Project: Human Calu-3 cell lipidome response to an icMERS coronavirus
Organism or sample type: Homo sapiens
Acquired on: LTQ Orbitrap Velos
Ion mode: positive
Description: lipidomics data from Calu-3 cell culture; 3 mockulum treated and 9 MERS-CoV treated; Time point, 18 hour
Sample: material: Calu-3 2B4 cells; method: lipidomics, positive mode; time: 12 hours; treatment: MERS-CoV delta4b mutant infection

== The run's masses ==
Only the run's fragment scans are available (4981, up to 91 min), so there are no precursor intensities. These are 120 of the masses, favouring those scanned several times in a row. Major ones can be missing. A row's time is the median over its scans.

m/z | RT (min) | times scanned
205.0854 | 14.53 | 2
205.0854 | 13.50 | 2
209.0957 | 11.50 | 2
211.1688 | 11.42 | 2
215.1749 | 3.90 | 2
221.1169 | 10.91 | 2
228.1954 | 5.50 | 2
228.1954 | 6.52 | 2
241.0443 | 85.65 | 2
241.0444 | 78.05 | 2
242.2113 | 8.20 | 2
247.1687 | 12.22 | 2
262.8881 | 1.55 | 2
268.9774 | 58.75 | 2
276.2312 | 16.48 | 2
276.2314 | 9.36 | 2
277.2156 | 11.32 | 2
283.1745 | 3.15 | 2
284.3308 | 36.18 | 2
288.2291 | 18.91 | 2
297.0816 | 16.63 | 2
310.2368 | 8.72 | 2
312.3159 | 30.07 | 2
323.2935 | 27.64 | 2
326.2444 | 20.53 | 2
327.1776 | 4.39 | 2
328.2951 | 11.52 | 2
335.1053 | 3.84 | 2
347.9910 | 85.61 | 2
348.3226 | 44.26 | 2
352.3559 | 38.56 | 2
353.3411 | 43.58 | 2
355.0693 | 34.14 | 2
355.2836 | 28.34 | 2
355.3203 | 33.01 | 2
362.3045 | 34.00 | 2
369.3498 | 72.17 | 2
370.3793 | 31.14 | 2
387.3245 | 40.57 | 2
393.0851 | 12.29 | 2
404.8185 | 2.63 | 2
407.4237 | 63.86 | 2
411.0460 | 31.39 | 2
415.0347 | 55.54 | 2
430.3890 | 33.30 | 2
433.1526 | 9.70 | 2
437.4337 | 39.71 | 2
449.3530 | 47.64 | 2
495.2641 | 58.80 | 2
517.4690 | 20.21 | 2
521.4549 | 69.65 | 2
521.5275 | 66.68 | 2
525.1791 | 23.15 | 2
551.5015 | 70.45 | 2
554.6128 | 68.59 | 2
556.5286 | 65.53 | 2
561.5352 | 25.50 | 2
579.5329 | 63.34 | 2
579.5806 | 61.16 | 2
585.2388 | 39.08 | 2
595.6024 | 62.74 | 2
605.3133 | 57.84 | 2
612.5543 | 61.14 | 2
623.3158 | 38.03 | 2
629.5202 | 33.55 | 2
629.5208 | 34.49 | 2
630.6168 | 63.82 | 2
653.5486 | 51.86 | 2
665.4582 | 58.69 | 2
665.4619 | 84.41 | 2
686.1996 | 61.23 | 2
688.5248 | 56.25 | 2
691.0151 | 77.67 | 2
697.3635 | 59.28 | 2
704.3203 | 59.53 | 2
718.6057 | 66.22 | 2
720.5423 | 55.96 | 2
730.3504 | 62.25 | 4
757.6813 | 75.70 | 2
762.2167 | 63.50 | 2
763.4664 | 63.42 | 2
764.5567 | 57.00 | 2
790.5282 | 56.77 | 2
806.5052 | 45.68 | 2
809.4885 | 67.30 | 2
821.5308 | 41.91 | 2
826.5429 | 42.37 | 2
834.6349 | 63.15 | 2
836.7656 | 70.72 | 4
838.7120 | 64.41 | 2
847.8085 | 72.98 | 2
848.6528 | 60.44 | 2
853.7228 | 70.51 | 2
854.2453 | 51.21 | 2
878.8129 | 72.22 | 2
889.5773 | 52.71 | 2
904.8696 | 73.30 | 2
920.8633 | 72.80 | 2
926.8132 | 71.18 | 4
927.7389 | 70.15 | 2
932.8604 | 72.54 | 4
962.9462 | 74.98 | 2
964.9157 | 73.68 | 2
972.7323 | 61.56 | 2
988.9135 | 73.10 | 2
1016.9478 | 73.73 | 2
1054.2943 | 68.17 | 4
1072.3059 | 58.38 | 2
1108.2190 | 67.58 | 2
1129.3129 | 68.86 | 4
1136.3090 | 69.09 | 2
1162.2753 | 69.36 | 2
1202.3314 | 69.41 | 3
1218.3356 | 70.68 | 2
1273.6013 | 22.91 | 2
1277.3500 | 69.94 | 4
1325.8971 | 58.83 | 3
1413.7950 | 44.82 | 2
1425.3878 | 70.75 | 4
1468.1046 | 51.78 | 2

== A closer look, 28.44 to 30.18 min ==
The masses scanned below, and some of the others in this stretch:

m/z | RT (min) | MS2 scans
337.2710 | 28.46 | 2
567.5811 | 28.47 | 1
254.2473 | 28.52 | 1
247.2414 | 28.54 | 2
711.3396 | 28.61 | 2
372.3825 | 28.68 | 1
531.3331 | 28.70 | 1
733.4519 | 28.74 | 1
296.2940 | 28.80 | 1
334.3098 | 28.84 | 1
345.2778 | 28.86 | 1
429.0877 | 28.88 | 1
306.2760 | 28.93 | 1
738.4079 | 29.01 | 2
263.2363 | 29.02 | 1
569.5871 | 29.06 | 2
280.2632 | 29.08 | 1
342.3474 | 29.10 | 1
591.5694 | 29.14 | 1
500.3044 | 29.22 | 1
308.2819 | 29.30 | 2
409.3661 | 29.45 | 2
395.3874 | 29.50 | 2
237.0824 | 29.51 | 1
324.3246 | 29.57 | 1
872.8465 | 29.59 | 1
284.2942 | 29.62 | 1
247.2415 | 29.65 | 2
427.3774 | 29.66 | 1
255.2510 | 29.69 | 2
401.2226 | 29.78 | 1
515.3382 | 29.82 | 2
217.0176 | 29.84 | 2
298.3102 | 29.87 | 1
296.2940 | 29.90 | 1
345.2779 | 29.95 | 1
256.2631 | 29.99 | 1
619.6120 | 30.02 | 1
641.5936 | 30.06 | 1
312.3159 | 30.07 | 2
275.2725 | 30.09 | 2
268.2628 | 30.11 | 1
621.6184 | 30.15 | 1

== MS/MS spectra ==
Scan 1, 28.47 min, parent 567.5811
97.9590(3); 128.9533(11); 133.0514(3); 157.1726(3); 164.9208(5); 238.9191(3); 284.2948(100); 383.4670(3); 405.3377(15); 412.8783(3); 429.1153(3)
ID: Tentative composition C36H75N2O2+. (p = 0.85).
Fragment ions: 284.2948 C18H38NO+

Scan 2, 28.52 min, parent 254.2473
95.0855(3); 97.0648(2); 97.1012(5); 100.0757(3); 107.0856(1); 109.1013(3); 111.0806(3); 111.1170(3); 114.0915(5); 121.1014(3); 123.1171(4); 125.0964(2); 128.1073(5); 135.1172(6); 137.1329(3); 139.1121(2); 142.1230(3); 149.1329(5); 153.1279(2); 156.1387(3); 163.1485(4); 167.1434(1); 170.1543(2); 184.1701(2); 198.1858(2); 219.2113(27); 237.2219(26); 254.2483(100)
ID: The ion is C16H32NO+. (p = 1.00). Class: Fatty Acyls.
Fragment ions: 95.0855 C7H11+; 97.0648 C6H9O+; 97.1012 C7H13+; 100.0757 C5H10NO+; 107.0856 C8H11+; 109.1013 C8H13+; 111.0806 C7H11O+; 111.1170 C8H15+; 114.0915 C6H12NO+; 121.1014 C9H13+; 123.1171 C9H15+; 125.0964 C8H13O+; 128.1073 C7H14NO+; 135.1172 C10H15+; 137.1329 C10H17+; 139.1121 C9H15O+; 142.1230 C8H16NO+; 153.1279 C10H17O+; 156.1387 C9H18NO+ loss of C7H14; 167.1434 C11H19O+ loss of C5H13N; 170.1543 C10H20NO+ loss of C6H12; 184.1701 C11H22NO+ loss of C5H10; 198.1858 C12H24NO+ loss of C4H8; 219.2113 C16H27+ loss of H2O + NH3; 237.2219 C16H29O+ loss of NH3; 254.2483 C16H32NO+ precursor

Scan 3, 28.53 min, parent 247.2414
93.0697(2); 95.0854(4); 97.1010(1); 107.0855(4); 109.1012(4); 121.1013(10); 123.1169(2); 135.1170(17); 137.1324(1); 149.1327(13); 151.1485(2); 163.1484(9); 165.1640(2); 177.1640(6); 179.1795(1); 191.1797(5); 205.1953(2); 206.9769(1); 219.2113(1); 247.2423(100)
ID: The ion is C18H31+. (p = 1.00).
Fragment ions: 93.0697 C7H9+; 95.0854 C7H11+; 97.1010 C7H13+; 107.0855 C8H11+; 109.1012 C8H13+; 121.1013 C9H13+; 123.1169 C9H15+; 135.1170 C10H15+; 137.1324 C10H17+; 149.1327 C11H17+ loss of C7H14; 151.1485 C11H19+ loss of C7H12; 163.1484 C12H19+ loss of C6H12; 165.1640 C12H21+ loss of C6H10; 177.1640 C13H21+ loss of C5H10; 179.1795 C13H23+ loss of C5H8; 191.1797 C14H23+ loss of C4H8; 205.1953 C15H25+ loss of C3H6; 219.2113 C16H27+ loss of C2H4; 247.2423 C18H31+ precursor

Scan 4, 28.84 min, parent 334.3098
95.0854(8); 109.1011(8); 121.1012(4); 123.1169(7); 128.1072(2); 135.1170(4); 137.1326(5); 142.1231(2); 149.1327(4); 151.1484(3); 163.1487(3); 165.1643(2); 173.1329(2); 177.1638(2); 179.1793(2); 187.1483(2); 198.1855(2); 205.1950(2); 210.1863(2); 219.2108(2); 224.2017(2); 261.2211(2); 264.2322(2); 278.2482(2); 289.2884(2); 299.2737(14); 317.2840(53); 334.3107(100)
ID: The ion is C22H40NO+. (p = 1.00).
Fragment ions: 95.0854 C7H11+; 109.1011 C8H13+; 121.1012 C9H13+; 123.1169 C9H15+; 135.1170 C10H15+; 137.1326 C10H17+; 149.1327 C11H17+; 151.1484 C11H19+; 163.1487 C12H19+; 165.1643 C12H21+; 198.1855 C12H24NO+; 219.2108 C16H27+; 289.2884 C21H37+ loss of CH3NO; 299.2737 C22H35+ loss of H2O + NH3; 317.2840 C22H37O+ loss of NH3; 334.3107 C22H40NO+ precursor

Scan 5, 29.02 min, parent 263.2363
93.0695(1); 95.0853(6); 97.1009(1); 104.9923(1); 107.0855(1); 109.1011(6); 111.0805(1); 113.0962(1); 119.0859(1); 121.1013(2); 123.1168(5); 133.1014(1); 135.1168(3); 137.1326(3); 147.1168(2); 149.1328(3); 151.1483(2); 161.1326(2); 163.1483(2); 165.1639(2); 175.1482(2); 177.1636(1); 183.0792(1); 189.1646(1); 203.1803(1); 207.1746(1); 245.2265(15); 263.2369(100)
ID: The ion is C18H31O+. (p = 1.00). Class: Fatty Acyls.
Fragment ions: 93.0695 C7H9+; 95.0853 C7H11+; 97.1009 C7H13+; 107.0855 C8H11+; 109.1011 C8H13+; 111.0805 C7H11O+; 113.0962 C7H13O+; 119.0859 C9H11+; 121.1013 C9H13+; 123.1168 C9H15+; 133.1014 C10H13+; 135.1168 C10H15+; 137.1326 C10H17+; 147.1168 C11H15+; 149.1328 C11H17+; 151.1483 C11H19+; 161.1326 C12H17+; 163.1483 C12H19+; 165.1639 C12H21+ loss of C6H10O; 175.1482 C13H19+ loss of C5H12O; 177.1636 C13H21+ loss of C5H10O; 189.1646 C14H21+ loss of C4H10O; 207.1746 C14H23O+ loss of C4H8; 245.2265 C18H29+ loss of H2O; 263.2369 C18H31O+ precursor

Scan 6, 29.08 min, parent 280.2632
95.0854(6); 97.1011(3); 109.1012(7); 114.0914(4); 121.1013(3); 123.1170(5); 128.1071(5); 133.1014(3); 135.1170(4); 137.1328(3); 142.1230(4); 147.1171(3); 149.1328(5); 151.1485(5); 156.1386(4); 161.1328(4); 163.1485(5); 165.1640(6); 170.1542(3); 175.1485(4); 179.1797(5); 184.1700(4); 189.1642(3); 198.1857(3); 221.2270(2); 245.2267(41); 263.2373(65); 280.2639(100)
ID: The ion is C18H34NO+. (p = 1.00).
Fragment ions: 95.0854 C7H11+; 97.1011 C7H13+; 109.1012 C8H13+; 114.0914 C6H12NO+; 121.1013 C9H13+; 123.1170 C9H15+; 128.1071 C7H14NO+; 133.1014 C10H13+; 135.1170 C10H15+; 137.1328 C10H17+; 142.1230 C8H16NO+; 147.1171 C11H15+; 149.1328 C11H17+; 151.1485 C11H19+; 156.1386 C9H18NO+; 163.1485 C12H19+; 165.1640 C12H21+; 170.1542 C10H20NO+; 179.1797 C13H23+; 184.1700 C11H22NO+ loss of C7H12; 198.1857 C12H24NO+ loss of C6H10; 245.2267 C18H29+ loss of H2O + NH3; 263.2373 C18H31O+ loss of NH3; 280.2639 C18H34NO+ precursor

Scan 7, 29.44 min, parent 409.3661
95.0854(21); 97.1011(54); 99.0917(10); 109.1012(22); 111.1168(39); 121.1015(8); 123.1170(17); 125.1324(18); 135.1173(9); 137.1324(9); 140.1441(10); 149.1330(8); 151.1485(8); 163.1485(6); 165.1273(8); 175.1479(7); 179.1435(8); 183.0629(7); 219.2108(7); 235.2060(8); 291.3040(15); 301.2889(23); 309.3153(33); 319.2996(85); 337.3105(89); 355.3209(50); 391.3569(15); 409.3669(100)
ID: The ion is C26H49O3+. (p = 0.93).
Fragment ions: 95.0854 C7H11+; 97.1011 C7H13+; 109.1012 C8H13+; 111.1168 C8H15+; 121.1015 C9H13+; 123.1170 C9H15+; 125.1324 C9H17+; 135.1173 C10H15+; 137.1324 C10H17+; 149.1330 C11H17+; 151.1485 C11H19+; 163.1485 C12H19+; 165.1273 C11H17O+; 175.1479 C13H19+; 179.1435 C12H19O+; 219.2108 C16H27+; 235.2060 C16H27O+; 291.3040 C21H39+; 309.3153 C21H41O+; 319.2996 C22H39O+ loss of C4H10O2; 337.3105 C22H41O2+ loss of C4H8O; 355.3209 C22H43O3+ loss of C4H6; 391.3569 C26H47O2+ loss of H2O; 409.3669 C26H49O3+ precursor

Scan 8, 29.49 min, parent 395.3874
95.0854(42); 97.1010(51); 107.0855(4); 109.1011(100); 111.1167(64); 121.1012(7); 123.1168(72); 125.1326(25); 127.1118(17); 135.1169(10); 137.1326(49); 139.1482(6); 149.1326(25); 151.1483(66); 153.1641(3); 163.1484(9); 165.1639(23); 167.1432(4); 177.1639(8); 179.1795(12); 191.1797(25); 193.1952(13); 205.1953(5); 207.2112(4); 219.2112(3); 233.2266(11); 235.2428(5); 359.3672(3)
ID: Likely formula C26H50O2 ([M+H]+, ion C26H51O2+). (p = 0.81).
Fragment ions: 95.0854 C7H11+; 97.1010 C7H13+; 109.1011 C8H13+; 111.1167 C8H15+; 121.1012 C9H13+; 123.1168 C9H15+; 125.1326 C9H17+; 127.1118 C8H15O+; 135.1169 C10H15+; 137.1326 C10H17+; 139.1482 C10H19+; 149.1326 C11H17+; 151.1483 C11H19+; 163.1484 C12H19+; 165.1639 C12H21+; 177.1639 C13H21+; 179.1795 C13H23+; 191.1797 C14H23+; 193.1952 C14H25+; 205.1953 C15H25+; 235.2428 C17H31+

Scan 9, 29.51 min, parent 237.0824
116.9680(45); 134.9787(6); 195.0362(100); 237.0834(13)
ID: Likely inorganic or metal-containing ion. (p = 0.93)

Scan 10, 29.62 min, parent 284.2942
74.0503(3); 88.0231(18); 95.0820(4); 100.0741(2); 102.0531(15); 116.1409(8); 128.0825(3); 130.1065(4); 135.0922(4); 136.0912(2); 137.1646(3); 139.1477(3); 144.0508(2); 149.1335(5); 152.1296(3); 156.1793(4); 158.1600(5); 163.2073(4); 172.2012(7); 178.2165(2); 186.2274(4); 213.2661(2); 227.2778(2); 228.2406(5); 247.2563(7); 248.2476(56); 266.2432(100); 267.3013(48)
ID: Tentative composition C18H38NO+. Much of the strong signal is not assigned to this ion.

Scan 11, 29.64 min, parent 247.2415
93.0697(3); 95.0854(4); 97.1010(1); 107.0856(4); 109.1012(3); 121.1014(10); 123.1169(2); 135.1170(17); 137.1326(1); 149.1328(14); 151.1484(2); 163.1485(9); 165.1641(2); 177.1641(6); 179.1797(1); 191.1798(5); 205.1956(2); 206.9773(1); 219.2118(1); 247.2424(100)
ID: The ion is C18H31+. (p = 1.00).
Fragment ions: 93.0697 C7H9+; 95.0854 C7H11+; 97.1010 C7H13+; 107.0856 C8H11+; 109.1012 C8H13+; 121.1014 C9H13+; 123.1169 C9H15+; 135.1170 C10H15+; 137.1326 C10H17+; 149.1328 C11H17+ loss of C7H14; 151.1484 C11H19+ loss of C7H12; 163.1485 C12H19+ loss of C6H12; 165.1641 C12H21+ loss of C6H10; 177.1641 C13H21+ loss of C5H10; 179.1797 C13H23+ loss of C5H8; 191.1798 C14H23+ loss of C4H8; 205.1956 C15H25+ loss of C3H6; 247.2424 C18H31+ precursor

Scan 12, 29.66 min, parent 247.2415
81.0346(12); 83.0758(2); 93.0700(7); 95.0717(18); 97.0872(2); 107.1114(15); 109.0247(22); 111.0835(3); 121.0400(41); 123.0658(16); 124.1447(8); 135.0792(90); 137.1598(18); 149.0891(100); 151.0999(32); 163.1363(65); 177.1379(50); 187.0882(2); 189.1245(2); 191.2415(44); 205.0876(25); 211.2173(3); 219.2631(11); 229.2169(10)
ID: The ion is C18H31+. This scan alone may not settle the call. Much of the strong signal is not assigned to this ion.

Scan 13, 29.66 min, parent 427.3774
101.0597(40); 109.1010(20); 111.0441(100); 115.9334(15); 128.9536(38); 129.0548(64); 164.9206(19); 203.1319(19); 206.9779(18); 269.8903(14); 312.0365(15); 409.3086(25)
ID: Likely formula C26H50O4 ([M+H]+, ion C26H51O4+). (p = 0.94). Class: Fatty Acyls.
Candidates for C26H50O4 [M+H]+, with the chance of each: bis(8-methylnonyl) hexanedioate, CC(C)CCCCCCCOC(=O)CCCCC(=O)OCCCCCCCC(C)C (0.13); didecyl hexanedioate, CCCCCCCCCCOC(=O)CCCCC(=O)OCCCCCCCCCC (0.04); other (0.83)
Fragment ions: 101.0597 C5H9O2+; 109.1010 C8H13+; 111.0441 C6H7O2+; 129.0548 C6H9O3+

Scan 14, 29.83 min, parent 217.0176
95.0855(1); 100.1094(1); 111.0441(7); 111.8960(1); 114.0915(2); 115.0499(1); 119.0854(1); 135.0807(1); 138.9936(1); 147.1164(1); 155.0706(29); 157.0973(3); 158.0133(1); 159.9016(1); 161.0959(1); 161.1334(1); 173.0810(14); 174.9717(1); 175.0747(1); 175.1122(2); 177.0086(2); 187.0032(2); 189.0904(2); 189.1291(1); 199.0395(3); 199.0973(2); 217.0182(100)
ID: Low-mass fragments fit 111.0441 C6H7O2+. No confident formula. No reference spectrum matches.

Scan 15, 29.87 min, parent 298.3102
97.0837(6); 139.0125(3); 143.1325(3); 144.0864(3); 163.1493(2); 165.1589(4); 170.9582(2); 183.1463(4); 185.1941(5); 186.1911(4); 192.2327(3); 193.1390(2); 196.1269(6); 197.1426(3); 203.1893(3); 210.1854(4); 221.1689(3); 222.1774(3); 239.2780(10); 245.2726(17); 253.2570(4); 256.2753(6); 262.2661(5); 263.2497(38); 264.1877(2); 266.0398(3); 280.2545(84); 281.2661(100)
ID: Tentative composition C19H40NO+. Much of the strong signal is not assigned to this ion.

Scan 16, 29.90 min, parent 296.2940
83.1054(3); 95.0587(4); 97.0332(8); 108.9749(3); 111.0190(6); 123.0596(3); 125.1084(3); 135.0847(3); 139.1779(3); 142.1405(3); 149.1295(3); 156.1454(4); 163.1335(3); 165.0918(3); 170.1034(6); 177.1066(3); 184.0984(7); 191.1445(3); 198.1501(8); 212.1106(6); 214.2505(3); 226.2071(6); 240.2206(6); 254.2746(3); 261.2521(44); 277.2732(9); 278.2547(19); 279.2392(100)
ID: Tentative composition C19H38NO+. This scan alone may not settle the call. Much of the strong signal is not assigned to this ion.

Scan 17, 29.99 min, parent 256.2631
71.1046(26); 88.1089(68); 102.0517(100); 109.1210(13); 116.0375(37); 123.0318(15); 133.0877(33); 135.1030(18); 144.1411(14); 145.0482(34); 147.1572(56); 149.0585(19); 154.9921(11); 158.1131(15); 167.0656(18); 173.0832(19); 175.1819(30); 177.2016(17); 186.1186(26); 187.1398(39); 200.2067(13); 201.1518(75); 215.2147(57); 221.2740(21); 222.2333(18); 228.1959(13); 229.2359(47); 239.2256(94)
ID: Tentative composition C16H34NO+. This scan alone may not settle the call. Much of the strong signal is not assigned to this ion.

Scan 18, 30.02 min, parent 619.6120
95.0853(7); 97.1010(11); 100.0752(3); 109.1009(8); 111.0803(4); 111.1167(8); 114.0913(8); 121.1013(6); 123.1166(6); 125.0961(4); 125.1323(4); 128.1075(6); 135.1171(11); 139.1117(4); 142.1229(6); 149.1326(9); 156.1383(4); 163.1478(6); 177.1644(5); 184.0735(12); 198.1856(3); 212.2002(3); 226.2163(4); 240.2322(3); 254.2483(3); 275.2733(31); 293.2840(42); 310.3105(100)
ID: The ion is C40H79N2O2+. (p = 0.93).
Fragment ions: 95.0853 C7H11+; 97.1010 C7H13+; 109.1009 C8H13+; 111.0803 C7H11O+; 111.1167 C8H15+; 114.0913 C6H12NO+; 121.1013 C9H13+; 123.1166 C9H15+; 125.0961 C8H13O+; 125.1323 C9H17+; 128.1075 C7H14NO+; 135.1171 C10H15+; 142.1229 C8H16NO+; 149.1326 C11H17+; 163.1478 C12H19+; 177.1644 C13H21+; 275.2733 C20H35+; 293.2840 C20H37O+; 310.3105 C20H40NO+

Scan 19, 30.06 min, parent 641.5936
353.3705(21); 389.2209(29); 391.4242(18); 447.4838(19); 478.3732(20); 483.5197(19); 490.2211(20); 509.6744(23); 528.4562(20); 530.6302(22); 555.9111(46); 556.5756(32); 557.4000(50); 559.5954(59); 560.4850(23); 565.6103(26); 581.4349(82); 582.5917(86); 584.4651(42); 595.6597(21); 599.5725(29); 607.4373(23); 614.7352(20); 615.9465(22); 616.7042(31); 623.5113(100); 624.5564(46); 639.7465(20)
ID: The ion is C40H78N2NaO2+. Another ion of the same compound would help confirm this. Much of the strong signal is not assigned to this ion.

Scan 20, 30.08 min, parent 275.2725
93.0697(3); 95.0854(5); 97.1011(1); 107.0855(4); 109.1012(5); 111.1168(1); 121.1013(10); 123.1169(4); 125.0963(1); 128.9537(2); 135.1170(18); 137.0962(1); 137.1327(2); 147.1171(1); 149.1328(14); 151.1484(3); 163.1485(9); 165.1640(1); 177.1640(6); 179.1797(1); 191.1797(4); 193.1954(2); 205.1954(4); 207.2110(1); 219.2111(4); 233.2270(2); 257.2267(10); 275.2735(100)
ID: The ion is C20H35+. (p = 1.00). Class: Unsaturated hydrocarbons.
Fragment ions: 93.0697 C7H9+; 95.0854 C7H11+; 97.1011 C7H13+; 107.0855 C8H11+; 109.1012 C8H13+; 111.1168 C8H15+; 121.1013 C9H13+; 123.1169 C9H15+; 135.1170 C10H15+; 137.1327 C10H17+; 147.1171 C11H15+; 149.1328 C11H17+; 151.1484 C11H19+; 163.1485 C12H19+; 165.1640 C12H21+; 177.1640 C13H21+ loss of C7H14; 179.1797 C13H23+ loss of C7H12; 191.1797 C14H23+ loss of C6H12; 193.1954 C14H25+ loss of C6H10; 205.1954 C15H25+ loss of C5H10; 219.2111 C16H27+ loss of C4H8; 233.2270 C17H29+ loss of C3H6; 275.2735 C20H35+ precursor

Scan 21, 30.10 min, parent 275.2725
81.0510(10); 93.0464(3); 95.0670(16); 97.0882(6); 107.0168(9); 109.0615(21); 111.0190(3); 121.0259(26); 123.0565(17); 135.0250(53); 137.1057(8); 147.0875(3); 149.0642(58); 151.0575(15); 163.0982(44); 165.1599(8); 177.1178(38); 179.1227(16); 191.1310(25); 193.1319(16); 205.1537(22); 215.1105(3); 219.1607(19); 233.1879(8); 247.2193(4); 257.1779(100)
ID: The ion is C20H35+. This scan alone may not settle the call. Much of the strong signal is not assigned to this ion.

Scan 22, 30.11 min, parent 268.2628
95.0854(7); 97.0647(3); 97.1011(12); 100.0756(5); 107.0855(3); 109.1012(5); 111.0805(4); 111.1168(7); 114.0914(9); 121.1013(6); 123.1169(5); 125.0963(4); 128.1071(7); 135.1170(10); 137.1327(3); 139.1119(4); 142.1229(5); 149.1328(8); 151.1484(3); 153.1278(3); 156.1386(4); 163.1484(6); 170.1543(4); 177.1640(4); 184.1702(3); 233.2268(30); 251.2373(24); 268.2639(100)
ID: Probably FA 17:1 amide, C17H33NO, as [M+H]+. (p = 0.81).
Fragment ions: 95.0854 C7H11+; 97.0647 C6H9O+; 97.1011 C7H13+; 100.0756 C5H10NO+; 107.0855 C8H11+; 109.1012 C8H13+; 111.0805 C7H11O+; 111.1168 C8H15+; 114.0914 C6H12NO+; 121.1013 C9H13+; 123.1169 C9H15+; 125.0963 C8H13O+; 128.1071 C7H14NO+; 135.1170 C10H15+; 137.1327 C10H17+; 139.1119 C9H15O+; 142.1229 C8H16NO+; 151.1484 C11H19+; 153.1278 C10H17O+; 156.1386 C9H18NO+; 170.1543 C10H20NO+ loss of C7H14; 184.1702 C11H22NO+ loss of C6H12; 233.2268 C17H29+ loss of H2O + NH3; 251.2373 C17H31O+ loss of NH3; 268.2639 C17H34NO+ precursor

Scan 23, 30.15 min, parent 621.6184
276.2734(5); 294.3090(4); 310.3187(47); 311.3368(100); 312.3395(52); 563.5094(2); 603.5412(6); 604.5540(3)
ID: Tentative composition C40H79N2O2+. What was isolated is the M+2 isotope of that ion.

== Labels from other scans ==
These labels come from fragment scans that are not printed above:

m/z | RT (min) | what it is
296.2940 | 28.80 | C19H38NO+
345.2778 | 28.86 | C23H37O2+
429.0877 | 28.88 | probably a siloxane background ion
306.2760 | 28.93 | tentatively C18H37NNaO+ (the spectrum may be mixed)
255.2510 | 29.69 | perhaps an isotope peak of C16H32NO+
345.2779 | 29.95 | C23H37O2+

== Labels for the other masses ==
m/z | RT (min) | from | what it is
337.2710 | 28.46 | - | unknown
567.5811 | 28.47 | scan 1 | tentatively C36H75N2O2+
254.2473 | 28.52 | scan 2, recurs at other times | C16H32NO+ (perhaps background, or a peak's tail)
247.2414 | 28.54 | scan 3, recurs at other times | C18H31+ (perhaps background, or a peak's tail)
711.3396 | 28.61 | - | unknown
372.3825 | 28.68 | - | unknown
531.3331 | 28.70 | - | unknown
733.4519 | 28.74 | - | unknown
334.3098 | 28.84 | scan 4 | C22H40NO+
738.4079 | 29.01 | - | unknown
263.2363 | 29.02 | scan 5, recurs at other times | C18H31O+ (perhaps background, or a peak's tail)
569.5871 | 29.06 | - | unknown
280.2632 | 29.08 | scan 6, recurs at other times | C18H34NO+ (perhaps background, or a peak's tail)
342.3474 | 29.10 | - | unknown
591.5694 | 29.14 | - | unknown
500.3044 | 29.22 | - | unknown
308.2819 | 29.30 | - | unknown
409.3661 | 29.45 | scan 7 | C26H49O3+
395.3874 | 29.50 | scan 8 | probably C26H50O2 [M+H]+
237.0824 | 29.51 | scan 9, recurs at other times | probably an inorganic or metal-containing ion (perhaps background, or a peak's tail)
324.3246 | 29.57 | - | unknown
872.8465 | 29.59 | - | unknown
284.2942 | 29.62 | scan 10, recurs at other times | tentatively C18H38NO+ (the spectrum may be mixed) (perhaps background, or a peak's tail)
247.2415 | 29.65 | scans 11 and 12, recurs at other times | C18H31+ (perhaps background, or a peak's tail)
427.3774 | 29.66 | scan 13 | probably C26H50O4 [M+H]+
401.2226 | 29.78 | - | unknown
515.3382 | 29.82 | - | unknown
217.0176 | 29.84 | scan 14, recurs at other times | unknown (perhaps background, or a peak's tail)
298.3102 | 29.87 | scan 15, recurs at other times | tentatively C19H40NO+ (the spectrum may be mixed) (perhaps background, or a peak's tail)
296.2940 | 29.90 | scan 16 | tentatively C19H38NO+ (the spectrum may be mixed)
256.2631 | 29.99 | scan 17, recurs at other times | tentatively C16H34NO+ (the spectrum may be mixed) (perhaps background, or a peak's tail)
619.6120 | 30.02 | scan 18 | C40H79N2O2+
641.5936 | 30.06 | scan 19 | probably C40H78N2NaO2+ (the spectrum may be mixed)
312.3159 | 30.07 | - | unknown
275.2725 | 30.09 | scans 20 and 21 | C20H35+
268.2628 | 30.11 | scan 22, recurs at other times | likely FA 17:1 amide, C17H33NO [M+H]+, usually a lab contaminant (perhaps background, or a peak's tail)
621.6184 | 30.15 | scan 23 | perhaps an isotope peak of C40H79N2O2+